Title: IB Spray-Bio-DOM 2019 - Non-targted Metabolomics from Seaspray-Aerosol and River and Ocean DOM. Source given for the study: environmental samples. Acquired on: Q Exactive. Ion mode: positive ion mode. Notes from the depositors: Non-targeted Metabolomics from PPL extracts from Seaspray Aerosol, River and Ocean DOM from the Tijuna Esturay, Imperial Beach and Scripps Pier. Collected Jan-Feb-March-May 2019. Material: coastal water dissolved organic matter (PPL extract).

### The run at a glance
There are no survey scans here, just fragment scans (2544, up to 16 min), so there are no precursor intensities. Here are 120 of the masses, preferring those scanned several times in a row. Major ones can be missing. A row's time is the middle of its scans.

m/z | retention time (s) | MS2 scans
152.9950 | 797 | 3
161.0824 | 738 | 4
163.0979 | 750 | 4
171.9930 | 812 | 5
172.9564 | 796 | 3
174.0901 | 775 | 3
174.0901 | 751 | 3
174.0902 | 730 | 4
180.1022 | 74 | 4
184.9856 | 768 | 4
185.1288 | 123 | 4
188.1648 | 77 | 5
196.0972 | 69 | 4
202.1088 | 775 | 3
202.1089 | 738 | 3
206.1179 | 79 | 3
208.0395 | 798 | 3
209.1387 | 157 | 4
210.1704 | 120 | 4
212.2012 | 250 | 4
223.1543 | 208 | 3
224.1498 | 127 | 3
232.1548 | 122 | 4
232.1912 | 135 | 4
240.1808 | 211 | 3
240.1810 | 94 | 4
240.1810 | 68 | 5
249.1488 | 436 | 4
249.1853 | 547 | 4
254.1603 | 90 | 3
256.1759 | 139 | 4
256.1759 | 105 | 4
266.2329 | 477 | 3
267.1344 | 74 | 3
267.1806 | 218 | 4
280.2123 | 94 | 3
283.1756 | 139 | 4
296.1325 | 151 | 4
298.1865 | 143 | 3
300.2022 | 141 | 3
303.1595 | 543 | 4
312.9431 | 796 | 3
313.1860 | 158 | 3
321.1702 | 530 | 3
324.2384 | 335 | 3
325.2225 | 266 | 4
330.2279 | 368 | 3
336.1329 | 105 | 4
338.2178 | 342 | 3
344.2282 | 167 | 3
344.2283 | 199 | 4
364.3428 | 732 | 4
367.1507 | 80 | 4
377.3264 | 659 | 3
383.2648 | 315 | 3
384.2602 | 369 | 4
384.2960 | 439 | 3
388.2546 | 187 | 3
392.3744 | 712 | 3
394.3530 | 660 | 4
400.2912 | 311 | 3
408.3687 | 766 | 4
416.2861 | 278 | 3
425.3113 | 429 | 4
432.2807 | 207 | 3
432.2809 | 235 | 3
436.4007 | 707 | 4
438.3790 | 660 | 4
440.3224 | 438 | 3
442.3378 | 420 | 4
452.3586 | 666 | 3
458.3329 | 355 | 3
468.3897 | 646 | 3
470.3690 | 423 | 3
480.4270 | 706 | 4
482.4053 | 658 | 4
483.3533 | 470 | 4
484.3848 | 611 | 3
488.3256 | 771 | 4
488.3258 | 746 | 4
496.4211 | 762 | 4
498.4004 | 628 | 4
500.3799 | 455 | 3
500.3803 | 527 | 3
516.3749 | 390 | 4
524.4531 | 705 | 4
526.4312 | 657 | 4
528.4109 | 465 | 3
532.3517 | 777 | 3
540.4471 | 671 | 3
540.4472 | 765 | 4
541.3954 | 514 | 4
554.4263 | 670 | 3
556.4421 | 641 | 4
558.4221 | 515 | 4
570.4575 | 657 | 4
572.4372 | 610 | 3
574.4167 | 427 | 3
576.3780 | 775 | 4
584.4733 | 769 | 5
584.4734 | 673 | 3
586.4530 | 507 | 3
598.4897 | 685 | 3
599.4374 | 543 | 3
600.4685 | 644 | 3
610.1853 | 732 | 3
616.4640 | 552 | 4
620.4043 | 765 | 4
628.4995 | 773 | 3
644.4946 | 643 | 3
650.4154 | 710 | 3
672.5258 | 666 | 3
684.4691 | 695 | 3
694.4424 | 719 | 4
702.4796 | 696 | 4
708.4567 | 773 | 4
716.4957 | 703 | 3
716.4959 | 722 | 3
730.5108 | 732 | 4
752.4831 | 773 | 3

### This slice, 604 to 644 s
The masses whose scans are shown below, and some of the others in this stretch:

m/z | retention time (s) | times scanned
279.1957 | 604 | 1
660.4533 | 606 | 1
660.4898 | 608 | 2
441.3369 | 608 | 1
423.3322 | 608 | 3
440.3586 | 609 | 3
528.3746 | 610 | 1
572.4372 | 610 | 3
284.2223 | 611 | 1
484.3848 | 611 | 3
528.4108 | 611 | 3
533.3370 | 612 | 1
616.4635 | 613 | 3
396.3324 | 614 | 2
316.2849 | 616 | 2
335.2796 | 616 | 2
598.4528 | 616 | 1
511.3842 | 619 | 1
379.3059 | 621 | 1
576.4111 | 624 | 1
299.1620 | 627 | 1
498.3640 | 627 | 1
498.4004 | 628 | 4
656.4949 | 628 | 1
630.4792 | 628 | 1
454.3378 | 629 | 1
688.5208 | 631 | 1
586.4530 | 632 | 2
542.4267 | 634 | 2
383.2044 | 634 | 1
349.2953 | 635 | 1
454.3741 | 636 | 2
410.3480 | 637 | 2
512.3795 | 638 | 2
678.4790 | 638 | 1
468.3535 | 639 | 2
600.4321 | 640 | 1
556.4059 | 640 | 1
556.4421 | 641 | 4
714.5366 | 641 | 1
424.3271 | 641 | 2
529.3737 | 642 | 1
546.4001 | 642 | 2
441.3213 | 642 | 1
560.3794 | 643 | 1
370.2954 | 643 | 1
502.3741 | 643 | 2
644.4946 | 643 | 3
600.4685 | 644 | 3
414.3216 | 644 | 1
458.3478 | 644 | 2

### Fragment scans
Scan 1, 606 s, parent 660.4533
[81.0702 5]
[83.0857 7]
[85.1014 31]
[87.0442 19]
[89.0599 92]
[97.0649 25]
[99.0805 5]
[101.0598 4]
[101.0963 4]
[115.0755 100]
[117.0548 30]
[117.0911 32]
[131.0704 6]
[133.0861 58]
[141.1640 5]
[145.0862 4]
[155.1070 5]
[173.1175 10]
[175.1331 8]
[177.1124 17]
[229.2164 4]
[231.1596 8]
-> Ion formula probably C31H66NO13+. Estimated probability 0.84.
Peak formulas, by exact mass:
- 231.1596 = C12H23O4+
- 229.2164 = C14H29O2+
- 177.1124 = C8H17O4+
- 175.1331 = C9H19O3+
- 173.1175 = C9H17O3+
- 155.1070 = C9H15O2+
- 145.0862 = C7H13O3+
- 141.1640 = C10H21+
- 131.0704 = C6H11O3+
- 117.0911 = C6H13O2+
- 117.0548 = C5H9O3+
- 115.0755 = C6H11O2+
- 101.0963 = C6H13O+
- 101.0598 = C5H9O2+
- 99.0805 = C6H11O+
- 97.0649 = C6H9O+
- 89.0599 = C4H9O2+
- 87.0442 = C4H7O2+
- 85.1014 = C6H13+
- 83.0857 = C6H11+
- 81.0702 = C6H9+

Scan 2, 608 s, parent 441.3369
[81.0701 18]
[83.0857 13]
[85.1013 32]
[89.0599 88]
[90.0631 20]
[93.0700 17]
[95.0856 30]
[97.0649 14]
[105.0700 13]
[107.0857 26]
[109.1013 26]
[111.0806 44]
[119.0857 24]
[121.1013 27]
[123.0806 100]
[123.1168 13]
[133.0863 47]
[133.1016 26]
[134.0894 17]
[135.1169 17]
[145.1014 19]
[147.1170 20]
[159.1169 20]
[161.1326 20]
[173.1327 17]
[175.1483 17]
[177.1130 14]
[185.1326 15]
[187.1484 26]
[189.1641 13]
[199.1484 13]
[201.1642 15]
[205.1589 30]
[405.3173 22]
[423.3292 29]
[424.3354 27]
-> Ion C29H45O3+, likely [M+H]+ of C29H44O3; structure open. Estimated probability 0.83.
Peak formulas, by exact mass:
- 424.3354 = C29H44O2+•
- 205.1589 = C14H21O+
- 201.1642 = C15H21+
- 199.1484 = C15H19+
- 189.1641 = C14H21+
- 187.1484 = C14H19+
- 185.1326 = C14H17+
- 175.1483 = C13H19+
- 173.1327 = C13H17+
- 161.1326 = C12H17+
- 159.1169 = C12H15+
- 147.1170 = C11H15+
- 145.1014 = C11H13+
- 135.1169 = C10H15+
- 123.1168 = C9H15+
- 123.0806 = C8H11O+
- 121.1013 = C9H13+
- 119.0857 = C9H11+
- 111.0806 = C7H11O+
- 109.1013 = C8H13+
- 107.0857 = C8H11+
- 105.0700 = C8H9+
- 97.0649 = C6H9O+
- 95.0856 = C7H11+
- 93.0700 = C7H9+
- 85.1013 = C6H13+
- 83.0857 = C6H11+
- 81.0701 = C6H9+

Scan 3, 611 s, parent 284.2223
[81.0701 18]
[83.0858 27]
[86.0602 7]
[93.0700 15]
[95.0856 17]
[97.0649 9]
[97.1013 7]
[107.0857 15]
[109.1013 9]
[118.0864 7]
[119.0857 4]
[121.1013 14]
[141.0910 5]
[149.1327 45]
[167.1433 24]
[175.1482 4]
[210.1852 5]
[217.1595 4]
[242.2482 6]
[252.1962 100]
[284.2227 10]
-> Ion C16H30NO3+, likely [M+H]+ of C16H29NO3; structure open. Estimated probability 0.97.
Peak formulas, by exact mass:
- 284.2227 = C16H30NO3+ precursor
- 252.1962 = C15H26NO2+ (CH4O lost)
- 217.1595 = C15H21O+
- 210.1852 = C13H24NO+ (C3H6O2 lost)
- 175.1482 = C13H19+
- 167.1433 = C11H19O+ (C5H11NO2 lost)
- 149.1327 = C11H17+ (C5H13NO3 lost)
- 141.0910 = C8H13O2+ (C8H17NO lost)
- 121.1013 = C9H13+ (C7H17NO3 lost)
- 119.0857 = C9H11+
- 118.0864 = C5H12NO2+ (C11H18O lost)
- 109.1013 = C8H13+ (C8H17NO3 lost)
- 107.0857 = C8H11+ (C8H19NO3 lost)
- 97.1013 = C7H13+ (C9H17NO3 lost)
- 97.0649 = C6H9O+ (C10H21NO2 lost)
- 95.0856 = C7H11+ (C9H19NO3 lost)
- 93.0700 = C7H9+ (C9H21NO3 lost)
- 86.0602 = C4H8NO+ (C12H22O2 lost)
- 83.0858 = C6H11+
- 81.0701 = C6H9+

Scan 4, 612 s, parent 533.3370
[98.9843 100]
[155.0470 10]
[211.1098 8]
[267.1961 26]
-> Composition C24H55O8P2+; not identified further. Estimated probability 0.99.
Peak formulas, by exact mass:
- 267.1961 = C16H27O3+
- 211.1098 = C8H20O4P+
- 155.0470 = C4H12O4P+
- 98.9843 = H4O4P+

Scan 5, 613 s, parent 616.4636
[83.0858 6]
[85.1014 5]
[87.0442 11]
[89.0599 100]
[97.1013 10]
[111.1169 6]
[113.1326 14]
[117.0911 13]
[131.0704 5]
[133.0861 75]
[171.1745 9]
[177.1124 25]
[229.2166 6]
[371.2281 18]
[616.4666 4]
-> Level 3: related to the [M+NH4]+ ion of Polidocanol, CCCCCCCCCCCCOCCOCCOCCOCCOCCOCCOCCOCCOCCO, with +O (+15.9949 Da). That gives C30H62O11 ([M+NH4]+). The scaffold is a hypothesis.
Peak formulas, by exact mass:
- 616.4666 = C30H66NO11+ precursor
- 371.2281 = C16H35O9+
- 229.2166 = C14H29O2+
- 177.1124 = C8H17O4+
- 131.0704 = C6H11O3+
- 117.0911 = C6H13O2+
- 113.1326 = C8H17+
- 111.1169 = C8H15+
- 97.1013 = C7H13+
- 89.0599 = C4H9O2+
- 87.0442 = C4H7O2+
- 85.1014 = C6H13+
- 83.0858 = C6H11+

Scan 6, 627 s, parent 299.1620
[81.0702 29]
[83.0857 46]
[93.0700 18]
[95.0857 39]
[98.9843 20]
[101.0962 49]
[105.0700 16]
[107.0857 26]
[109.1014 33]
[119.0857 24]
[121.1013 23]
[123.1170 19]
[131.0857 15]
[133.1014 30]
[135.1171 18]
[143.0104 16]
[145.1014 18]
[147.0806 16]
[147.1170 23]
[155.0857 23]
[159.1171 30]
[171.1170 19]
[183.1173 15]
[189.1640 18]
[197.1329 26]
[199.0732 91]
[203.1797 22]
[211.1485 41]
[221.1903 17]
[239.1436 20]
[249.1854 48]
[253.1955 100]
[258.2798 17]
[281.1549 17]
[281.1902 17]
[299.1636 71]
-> Composition C12H28O6P+; not identified further. Estimated probability 0.97. Likely class: Organic phosphoric acids and derivatives. This scan alone may not settle the call.
Peak formulas, by exact mass:
- 299.1636 = C12H28O6P+ precursor
- 199.0732 = C6H16O5P+ (C6H12O lost)
- 159.1171 = C12H15+
- 155.0857 = C12H11+
- 147.1170 = C11H15+
- 147.0806 = C10H11O+
- 145.1014 = C11H13+
- 143.0104 = C2H8O5P+ (C10H20O lost)
- 135.1171 = C10H15+
- 131.0857 = C10H11+
- 123.1170 = C9H15+
- 121.1013 = C9H13+
- 119.0857 = C9H11+
- 109.1014 = C8H13+
- 107.0857 = C8H11+
- 105.0700 = C8H9+
- 101.0962 = C6H13O+ (C6H15O5P lost)
- 98.9843 = H4O4P+
- 95.0857 = C7H11+
- 93.0700 = C7H9+
- 83.0857 = C6H11+
- 81.0702 = C6H9+

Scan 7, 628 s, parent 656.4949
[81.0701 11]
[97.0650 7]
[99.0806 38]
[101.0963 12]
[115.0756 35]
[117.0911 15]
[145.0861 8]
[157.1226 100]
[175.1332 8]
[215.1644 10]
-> Ion C33H70NO11+, likely [M+NH4]+ of C33H66O11; structure open. Estimated probability 0.87. Likely class: Organooxygen compounds.
Ranked candidates for C33H66O11 [M+NH4]+:
- 15% C=CCOCC(C)OCC(C)OCC(C)OCC(C)OCC(C)OCC(C)OCC(C)OCC(C)OCC(C)OCC(C)O (in silico)
- 5% C=CCOC(C)COC(C)COC(C)COC(C)COC(C)COC(C)COC(C)COC(C)COC(C)COC(C)CO (in silico)
- 80% something else
Peak formulas, by exact mass:
- 215.1644 = C12H23O3+
- 175.1332 = C9H19O3+
- 157.1226 = C9H17O2+
- 145.0861 = C7H13O3+
- 117.0911 = C6H13O2+
- 115.0756 = C6H11O2+
- 101.0963 = C6H13O+
- 99.0806 = C6H11O+
- 97.0650 = C6H9O+
- 81.0701 = C6H9+

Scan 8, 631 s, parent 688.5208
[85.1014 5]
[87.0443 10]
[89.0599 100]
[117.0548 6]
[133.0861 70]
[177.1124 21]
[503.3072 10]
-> Ion C34H74NO12+, likely [M+NH4]+ of C34H70O12; structure open. Estimated probability 0.89.
Ranked candidates for C34H70O12 [M+NH4]+:
- 36% CCCCCCCCCCCCOCCOCCOCCOCCOCCOCCOCCOCCOCCOCCOCCO
- 4% CCCCCCCCCCC(C)OCCOCCOCCOCCOCCOCCOCCOCCOCCOCCOCCO (in silico)
- 60% something else
Peak formulas, by exact mass:
- 503.3072 = C22H47O12+ (C12H27N lost)
- 177.1124 = C8H17O4+
- 117.0548 = C5H9O3+
- 89.0599 = C4H9O2+
- 87.0443 = C4H7O2+
- 85.1014 = C6H13+

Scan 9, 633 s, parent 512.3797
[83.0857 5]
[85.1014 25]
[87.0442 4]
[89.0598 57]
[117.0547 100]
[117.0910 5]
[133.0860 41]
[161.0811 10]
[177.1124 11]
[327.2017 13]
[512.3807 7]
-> Likely CCCCCCCCCCOCCOCCOCCOCCOCCOCCOCC(=O)OC or a close isomer (C25H50O9, [M+NH4]+). Estimated probability 0.73.
Peak formulas, by exact mass:
- 512.3807 = C25H54NO9+ precursor
- 327.2017 = C14H31O8+ (C11H23NO lost)
- 177.1124 = C8H17O4+
- 161.0811 = C7H13O4+
- 117.0910 = C6H13O2+
- 117.0547 = C5H9O3+
- 89.0598 = C4H9O2+
- 87.0442 = C4H7O2+
- 85.1014 = C6H13+
- 83.0857 = C6H11+

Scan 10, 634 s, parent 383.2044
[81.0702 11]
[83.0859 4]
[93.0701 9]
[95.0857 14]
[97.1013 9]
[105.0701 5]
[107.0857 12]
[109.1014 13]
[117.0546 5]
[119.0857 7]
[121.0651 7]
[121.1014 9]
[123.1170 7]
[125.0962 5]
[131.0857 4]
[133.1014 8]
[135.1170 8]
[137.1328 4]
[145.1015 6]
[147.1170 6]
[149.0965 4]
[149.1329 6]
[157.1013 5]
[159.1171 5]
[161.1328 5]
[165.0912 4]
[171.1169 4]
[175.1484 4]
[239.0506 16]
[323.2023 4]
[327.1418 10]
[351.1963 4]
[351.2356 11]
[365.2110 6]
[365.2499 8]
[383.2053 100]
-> Ion formula probably C18H32NaO7+. This scan alone may not settle the call. Estimated probability 0.69.
Ranked candidates for C18H32O7 [M+Na]+:
- 21% Tributyl citrate, CCCCOC(=O)CC(O)(CC(=O)OCCCC)C(=O)OCCCC
- 79% something else
Peak formulas, by exact mass:
- 383.2053 = C18H32NaO7+ precursor
- 327.1418 = C14H24NaO7+ (C4H8 lost)
- 175.1484 = C13H19+
- 171.1169 = C13H15+
- 165.0912 = C10H13O2+
- 161.1328 = C12H17+
- 159.1171 = C12H15+
- 157.1013 = C12H13+
- 149.1329 = C11H17+
- 149.0965 = C10H13O+
- 147.1170 = C11H15+
- 145.1015 = C11H13+
- 137.1328 = C10H17+
- 135.1170 = C10H15+
- 131.0857 = C10H11+
- 125.0962 = C8H13O+
- 123.1170 = C9H15+
- 121.1014 = C9H13+
- 121.0651 = C8H9O+
- 119.0857 = C9H11+
- 117.0546 = C5H9O3+
- 109.1014 = C8H13+
- 107.0857 = C8H11+
- 105.0701 = C8H9+
- 97.1013 = C7H13+
- 95.0857 = C7H11+
- 93.0701 = C7H9+
- 83.0859 = C6H11+
- 81.0702 = C6H9+

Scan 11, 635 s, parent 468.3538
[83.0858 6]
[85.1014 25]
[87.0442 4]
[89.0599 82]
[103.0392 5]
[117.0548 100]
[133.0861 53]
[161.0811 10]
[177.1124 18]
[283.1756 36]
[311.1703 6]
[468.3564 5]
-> Ion C23H50NO8+, likely [M+NH4]+ of C23H46O8; structure open. Estimated probability 0.83.
Ranked candidates for C23H46O8 [M+NH4]+:
- 16% CCCCCCCCCCOCCOCCOCCOCCOCCOCC(=O)OC
- 84% something else
Peak formulas, by exact mass:
- 468.3564 = C23H50NO8+ precursor
- 311.1703 = C13H27O8+ (C10H23N lost)
- 283.1756 = C12H27O7+ (C11H23NO lost)
- 177.1124 = C8H17O4+
- 161.0811 = C7H13O4+
- 117.0548 = C5H9O3+
- 103.0392 = C4H7O3+
- 89.0599 = C4H9O2+
- 87.0442 = C4H7O2+
- 85.1014 = C6H13+
- 83.0858 = C6H11+

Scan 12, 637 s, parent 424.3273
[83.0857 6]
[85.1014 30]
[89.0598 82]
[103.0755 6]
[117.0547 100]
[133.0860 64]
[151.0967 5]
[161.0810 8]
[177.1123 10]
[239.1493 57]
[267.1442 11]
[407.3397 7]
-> Likely CCCCCCCCCCOCCOCCOCCOCCOCC(=O)OC or a close isomer (C21H42O7, [M+NH4]+). Estimated probability 0.72. Likely class: Carboxylic acids and derivatives.
Peak formulas, by exact mass:
- 267.1442 = C11H23O7+ (C10H23N lost)
- 239.1493 = C10H23O6+ (C11H23NO lost)
- 177.1123 = C8H17O4+
- 161.0810 = C7H13O4+
- 151.0967 = C6H15O4+
- 117.0547 = C5H9O3+
- 103.0755 = C5H11O2+
- 89.0598 = C4H9O2+
- 85.1014 = C6H13+
- 83.0857 = C6H11+

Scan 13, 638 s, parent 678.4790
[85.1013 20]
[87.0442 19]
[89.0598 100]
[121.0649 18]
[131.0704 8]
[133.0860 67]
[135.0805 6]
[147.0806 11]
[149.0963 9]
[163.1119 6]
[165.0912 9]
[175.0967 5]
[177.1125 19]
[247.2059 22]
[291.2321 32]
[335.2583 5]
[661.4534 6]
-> Tentatively CCCCCCCCCc1ccc(OCCOCCOCCOCCOCCOCCOCCOCCOCCOCCO)cc1 or a related isomer (C35H64O11, [M+NH4]+). Estimated probability 0.52. Likely class: Phenol ethers.
Ranked candidates for C35H64O11 [M+NH4]+:
- 18% CCCCCCCCCc1ccc(OCCOCCOCCOCCOCCOCCOCCOCCOCCOCCO)cc1
- 14% CCCCCCC(C)(C)c1ccc(OCCOCCOCCOCCOCCOCCOCCOCCOCCOCCO)cc1
- 6% CC(C)CC(C)CC(C)c1ccc(OCCOCCOCCOCCOCCOCCOCCOCCOCCOCCO)cc1
- 62% something else
Peak formulas, by exact mass:
- 661.4534 = C35H65O11+ (NH3 lost)
- 335.2583 = C21H35O3+
- 291.2321 = C19H31O2+
- 247.2059 = C17H27O+
- 177.1125 = C8H17O4+
- 175.0967 = C8H15O4+
- 165.0912 = C10H13O2+
- 163.1119 = C11H15O+
- 149.0963 = C10H13O+
- 147.0806 = C10H11O+
- 135.0805 = C9H11O+
- 131.0704 = C6H11O3+
- 121.0649 = C8H9O+
- 89.0598 = C4H9O2+
- 87.0442 = C4H7O2+
- 85.1013 = C6H13+

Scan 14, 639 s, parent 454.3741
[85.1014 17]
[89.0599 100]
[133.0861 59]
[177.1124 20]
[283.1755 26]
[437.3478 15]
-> Tentatively CCCCCCCCCCCOCCOCCOCCOCCOCCOCCO or a related isomer (C23H48O7, [M+NH4]+). Estimated probability 0.66.
Peak formulas, by exact mass:
- 437.3478 = C23H49O7+ (NH3 lost)
- 283.1755 = C12H27O7+ (C11H25N lost)
- 177.1124 = C8H17O4+
- 89.0599 = C4H9O2+
- 85.1014 = C6H13+

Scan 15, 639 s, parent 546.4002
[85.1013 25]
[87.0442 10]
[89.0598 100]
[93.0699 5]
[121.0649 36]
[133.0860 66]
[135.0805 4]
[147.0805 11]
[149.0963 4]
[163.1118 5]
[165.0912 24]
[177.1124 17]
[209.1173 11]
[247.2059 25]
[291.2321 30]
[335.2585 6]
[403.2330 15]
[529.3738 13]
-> Tentatively CCCCCCCCCc1ccc(OCCOCCOCCOCCOCCOCCOCCO)cc1 or a related isomer (C29H52O8, [M+NH4]+). Estimated probability 0.52.
Ranked candidates for C29H52O8 [M+NH4]+:
- 22% CCCCCCCCCc1ccc(OCCOCCOCCOCCOCCOCCOCCO)cc1
- 18% CCCCCCC(C)(C)c1ccc(OCCOCCOCCOCCOCCOCCOCCO)cc1
- 60% something else
Peak formulas, by exact mass:
- 529.3738 = C29H53O8+ (NH3 lost)
- 403.2330 = C20H35O8+ (C9H21N lost)
- 291.2321 = C19H31O2+
- 247.2059 = C17H27O+
- 209.1173 = C12H17O3+
- 165.0912 = C10H13O2+
- 163.1118 = C11H15O+
- 149.0963 = C10H13O+
- 147.0805 = C10H11O+
- 135.0805 = C9H11O+
- 121.0649 = C8H9O+
- 93.0699 = C7H9+
- 87.0442 = C4H7O2+
- 85.1013 = C6H13+

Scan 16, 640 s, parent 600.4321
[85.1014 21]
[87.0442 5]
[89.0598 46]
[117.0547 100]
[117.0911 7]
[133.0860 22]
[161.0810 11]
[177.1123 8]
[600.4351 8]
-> Tentatively CCCCCCCCCCOCCOCCOCCOCCOCCOCCOCCOCCOCC(=O)OC or a related isomer (C29H58O11, [M+NH4]+). Estimated probability 0.65. Likely class: Carboxylic acids and derivatives.
Peak formulas, by exact mass:
- 600.4351 = C29H62NO11+ precursor
- 177.1123 = C8H17O4+
- 161.0810 = C7H13O4+
- 117.0911 = C6H13O2+
- 117.0547 = C5H9O3+
- 89.0598 = C4H9O2+
- 87.0442 = C4H7O2+
- 85.1014 = C6H13+

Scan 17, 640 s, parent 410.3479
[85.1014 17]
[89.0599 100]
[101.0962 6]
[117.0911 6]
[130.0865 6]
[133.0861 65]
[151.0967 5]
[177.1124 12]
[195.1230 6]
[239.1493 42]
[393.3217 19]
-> Tentatively 2-[2-[2-[2-(2-undecoxyethoxy)ethoxy]ethoxy]ethoxy]ethanol, CCCCCCCCCCCOCCOCCOCCOCCOCCO or a related isomer (C21H44O6, [M+NH4]+). Estimated probability 0.65.
Peak formulas, by exact mass:
- 393.3217 = C21H45O6+ (NH3 lost)
- 239.1493 = C10H23O6+ (C11H25N lost)
- 195.1230 = C8H19O5+
- 151.0967 = C6H15O4+
- 117.0911 = C6H13O2+
- 101.0962 = C6H13O+
- 85.1014 = C6H13+

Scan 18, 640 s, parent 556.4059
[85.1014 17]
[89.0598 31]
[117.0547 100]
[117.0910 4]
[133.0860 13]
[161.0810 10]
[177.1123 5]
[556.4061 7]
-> Tentatively CCCCCCCCCCOCCOCCOCCOCCOCCOCCOCCOCC(=O)OC or a related isomer (C27H54O10, [M+NH4]+). Estimated probability 0.60.
Peak formulas, by exact mass:
- 556.4061 = C27H58NO10+ precursor
- 177.1123 = C8H17O4+
- 161.0810 = C7H13O4+
- 117.0910 = C6H13O2+
- 117.0547 = C5H9O3+
- 89.0598 = C4H9O2+
- 85.1014 = C6H13+

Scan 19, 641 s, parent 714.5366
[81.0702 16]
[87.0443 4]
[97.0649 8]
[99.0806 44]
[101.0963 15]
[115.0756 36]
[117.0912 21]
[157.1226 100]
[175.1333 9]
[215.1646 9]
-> Ion formula probably C36H76NO12+. Estimated probability 0.69.
Ranked candidates for C36H72O12 [M+NH4]+:
- 17% C=CCOCC(C)OCC(C)OCC(C)OCC(C)OCC(C)OCC(C)OCC(C)OCC(C)OCC(C)OCC(C)OCC(C)O (in silico)
- 83% something else
Peak formulas, by exact mass:
- 215.1646 = C12H23O3+
- 175.1333 = C9H19O3+
- 157.1226 = C9H17O2+
- 117.0912 = C6H13O2+
- 115.0756 = C6H11O2+
- 101.0963 = C6H13O+
- 99.0806 = C6H11O+
- 97.0649 = C6H9O+
- 87.0443 = C4H7O2+
- 81.0702 = C6H9+

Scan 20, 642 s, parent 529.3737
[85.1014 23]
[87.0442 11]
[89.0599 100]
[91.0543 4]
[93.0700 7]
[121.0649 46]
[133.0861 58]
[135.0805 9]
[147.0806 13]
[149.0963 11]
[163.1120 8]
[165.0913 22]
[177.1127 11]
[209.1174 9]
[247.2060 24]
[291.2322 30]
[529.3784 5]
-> Elutes with scan 15, and together they fit one molecule, C29H52O8, as [M+NH4]+ there and [M+H]+ here. So this ion is probably C29H53O8+.
Ranked candidates for C29H52O8 [M+H]+:
- 22% CCCCCCCCCc1ccc(OCCOCCOCCOCCOCCOCCOCCO)cc1
- 15% CCCCCCC(C)(C)c1ccc(OCCOCCOCCOCCOCCOCCOCCO)cc1
- 63% something else
Peak formulas, by exact mass:
- 529.3784 = C29H53O8+ precursor
- 291.2322 = C19H31O2+
- 247.2060 = C17H27O+
- 209.1174 = C12H17O3+
- 165.0913 = C10H13O2+
- 163.1120 = C11H15O+
- 149.0963 = C10H13O+
- 147.0806 = C10H11O+
- 135.0805 = C9H11O+
- 121.0649 = C8H9O+
- 93.0700 = C7H9+
- 91.0543 = C7H7+
- 87.0442 = C4H7O2+
- 85.1014 = C6H13+

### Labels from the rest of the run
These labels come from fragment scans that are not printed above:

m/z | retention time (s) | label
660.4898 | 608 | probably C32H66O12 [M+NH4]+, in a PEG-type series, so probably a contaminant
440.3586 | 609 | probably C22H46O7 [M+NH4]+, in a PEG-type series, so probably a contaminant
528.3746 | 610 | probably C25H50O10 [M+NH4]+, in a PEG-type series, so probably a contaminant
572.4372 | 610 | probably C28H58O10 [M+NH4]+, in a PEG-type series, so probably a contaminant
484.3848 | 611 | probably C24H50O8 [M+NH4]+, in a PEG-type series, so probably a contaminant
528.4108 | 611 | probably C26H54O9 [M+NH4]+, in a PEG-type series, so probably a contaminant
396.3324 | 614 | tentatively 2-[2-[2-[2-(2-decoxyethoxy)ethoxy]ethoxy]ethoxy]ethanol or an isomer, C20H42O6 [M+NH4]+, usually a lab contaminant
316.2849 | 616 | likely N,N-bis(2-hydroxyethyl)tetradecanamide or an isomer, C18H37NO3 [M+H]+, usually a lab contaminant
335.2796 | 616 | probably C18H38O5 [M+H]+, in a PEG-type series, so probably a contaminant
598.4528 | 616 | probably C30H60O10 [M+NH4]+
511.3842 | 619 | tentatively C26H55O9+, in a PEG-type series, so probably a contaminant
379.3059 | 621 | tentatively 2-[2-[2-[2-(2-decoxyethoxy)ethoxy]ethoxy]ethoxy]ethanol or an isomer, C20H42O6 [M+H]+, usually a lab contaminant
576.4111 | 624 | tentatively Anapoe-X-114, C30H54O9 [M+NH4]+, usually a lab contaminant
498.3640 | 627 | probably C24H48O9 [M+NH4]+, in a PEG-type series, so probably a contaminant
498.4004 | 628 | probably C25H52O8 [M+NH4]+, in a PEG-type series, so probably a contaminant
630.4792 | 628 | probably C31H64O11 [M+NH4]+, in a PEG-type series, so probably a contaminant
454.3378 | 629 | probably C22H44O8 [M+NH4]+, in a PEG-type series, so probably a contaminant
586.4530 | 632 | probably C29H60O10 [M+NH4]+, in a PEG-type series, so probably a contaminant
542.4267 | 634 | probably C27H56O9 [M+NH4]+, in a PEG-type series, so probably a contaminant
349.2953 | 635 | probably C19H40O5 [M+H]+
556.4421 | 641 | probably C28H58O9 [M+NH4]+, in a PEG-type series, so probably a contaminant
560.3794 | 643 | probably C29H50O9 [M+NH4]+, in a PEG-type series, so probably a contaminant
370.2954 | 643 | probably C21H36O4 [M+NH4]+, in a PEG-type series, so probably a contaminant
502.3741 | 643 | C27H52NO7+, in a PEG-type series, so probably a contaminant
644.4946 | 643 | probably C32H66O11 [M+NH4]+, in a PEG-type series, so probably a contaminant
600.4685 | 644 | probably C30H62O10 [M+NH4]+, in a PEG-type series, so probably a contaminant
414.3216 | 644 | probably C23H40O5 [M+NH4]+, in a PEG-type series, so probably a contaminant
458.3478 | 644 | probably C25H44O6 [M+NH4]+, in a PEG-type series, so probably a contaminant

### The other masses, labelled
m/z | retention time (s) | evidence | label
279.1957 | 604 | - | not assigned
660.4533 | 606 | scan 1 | tentatively C31H66NO13+
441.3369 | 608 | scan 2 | probably C29H44O3 [M+H]+
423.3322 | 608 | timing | probably [M+H]+ of the molecule that gives 440.3586 (C22H46O7), in a PEG-type series, so probably a contaminant
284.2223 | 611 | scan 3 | probably C16H29NO3 [M+H]+
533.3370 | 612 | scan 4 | C24H55O8P2+
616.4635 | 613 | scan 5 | probably C30H62O11 [M+NH4]+, in a PEG-type series, so probably a contaminant
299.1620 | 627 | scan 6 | probably C12H28O6P+
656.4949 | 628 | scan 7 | probably C33H66O11 [M+NH4]+
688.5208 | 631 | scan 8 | probably C34H70O12 [M+NH4]+, in a PEG-type series, so probably a contaminant
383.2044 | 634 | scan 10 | tentatively C18H32NaO7+
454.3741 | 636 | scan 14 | tentatively CCCCCCCCCCCOCCOCCOCCOCCOCCOCCO or an isomer, C23H48O7 [M+NH4]+, usually a lab contaminant
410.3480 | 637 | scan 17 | tentatively 2-[2-[2-[2-(2-undecoxyethoxy)ethoxy]ethoxy]ethoxy]ethanol or an isomer, C21H44O6 [M+NH4]+, usually a lab contaminant
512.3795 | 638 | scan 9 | likely CCCCCCCCCCOCCOCCOCCOCCOCCOCCOCC(=O)OC or an isomer, C25H50O9 [M+NH4]+, usually a lab contaminant
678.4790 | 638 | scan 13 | tentatively CCCCCCCCCc1ccc(OCCOCCOCCOCCOCCOCCOCCOCCOCCOCCO)cc1 or an isomer, C35H64O11 [M+NH4]+, usually a lab contaminant
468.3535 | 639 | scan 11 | probably C23H46O8 [M+NH4]+, in a PEG-type series, so probably a contaminant
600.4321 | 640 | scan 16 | tentatively CCCCCCCCCCOCCOCCOCCOCCOCCOCCOCCOCCOCC(=O)OC or an isomer, C29H58O11 [M+NH4]+, usually a lab contaminant
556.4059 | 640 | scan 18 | tentatively CCCCCCCCCCOCCOCCOCCOCCOCCOCCOCCOCC(=O)OC or an isomer, C27H54O10 [M+NH4]+, usually a lab contaminant
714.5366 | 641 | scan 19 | tentatively C36H76NO12+
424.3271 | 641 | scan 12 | likely CCCCCCCCCCOCCOCCOCCOCCOCC(=O)OC or an isomer, C21H42O7 [M+NH4]+, usually a lab contaminant
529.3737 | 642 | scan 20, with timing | probably [M+H]+ of the molecule that gives 546.4001 (tentatively CCCCCCCCCc1ccc(OCCOCCOCCOCCOCCOCCOCCO)cc1 or an isomer), usually a lab contaminant
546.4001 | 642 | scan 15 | tentatively CCCCCCCCCc1ccc(OCCOCCOCCOCCOCCOCCOCCO)cc1 or an isomer, C29H52O8 [M+NH4]+, usually a lab contaminant
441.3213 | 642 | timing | probably [M+H]+ of the molecule that gives 458.3478 (C25H44O6), in a PEG-type series, so probably a contaminant

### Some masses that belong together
- At 609 s, 2 masses probably come from one molecule, C22H46O7, in a PEG-type series, so probably a contaminant: 440.3586 [M+NH4]+ and 423.3322 [M+H]+.
- At 642 s, 2 masses probably come from one molecule, tentatively CCCCCCCCCc1ccc(OCCOCCOCCOCCOCCOCCOCCO)cc1 or an isomer (C29H52O8), usually a lab contaminant: 546.4001 [M+NH4]+ and 529.3737 [M+H]+.
- At 644 s, 2 masses probably come from one molecule, C25H44O6, in a PEG-type series, so probably a contaminant: 458.3478 [M+NH4]+ and 441.3213 [M+H]+.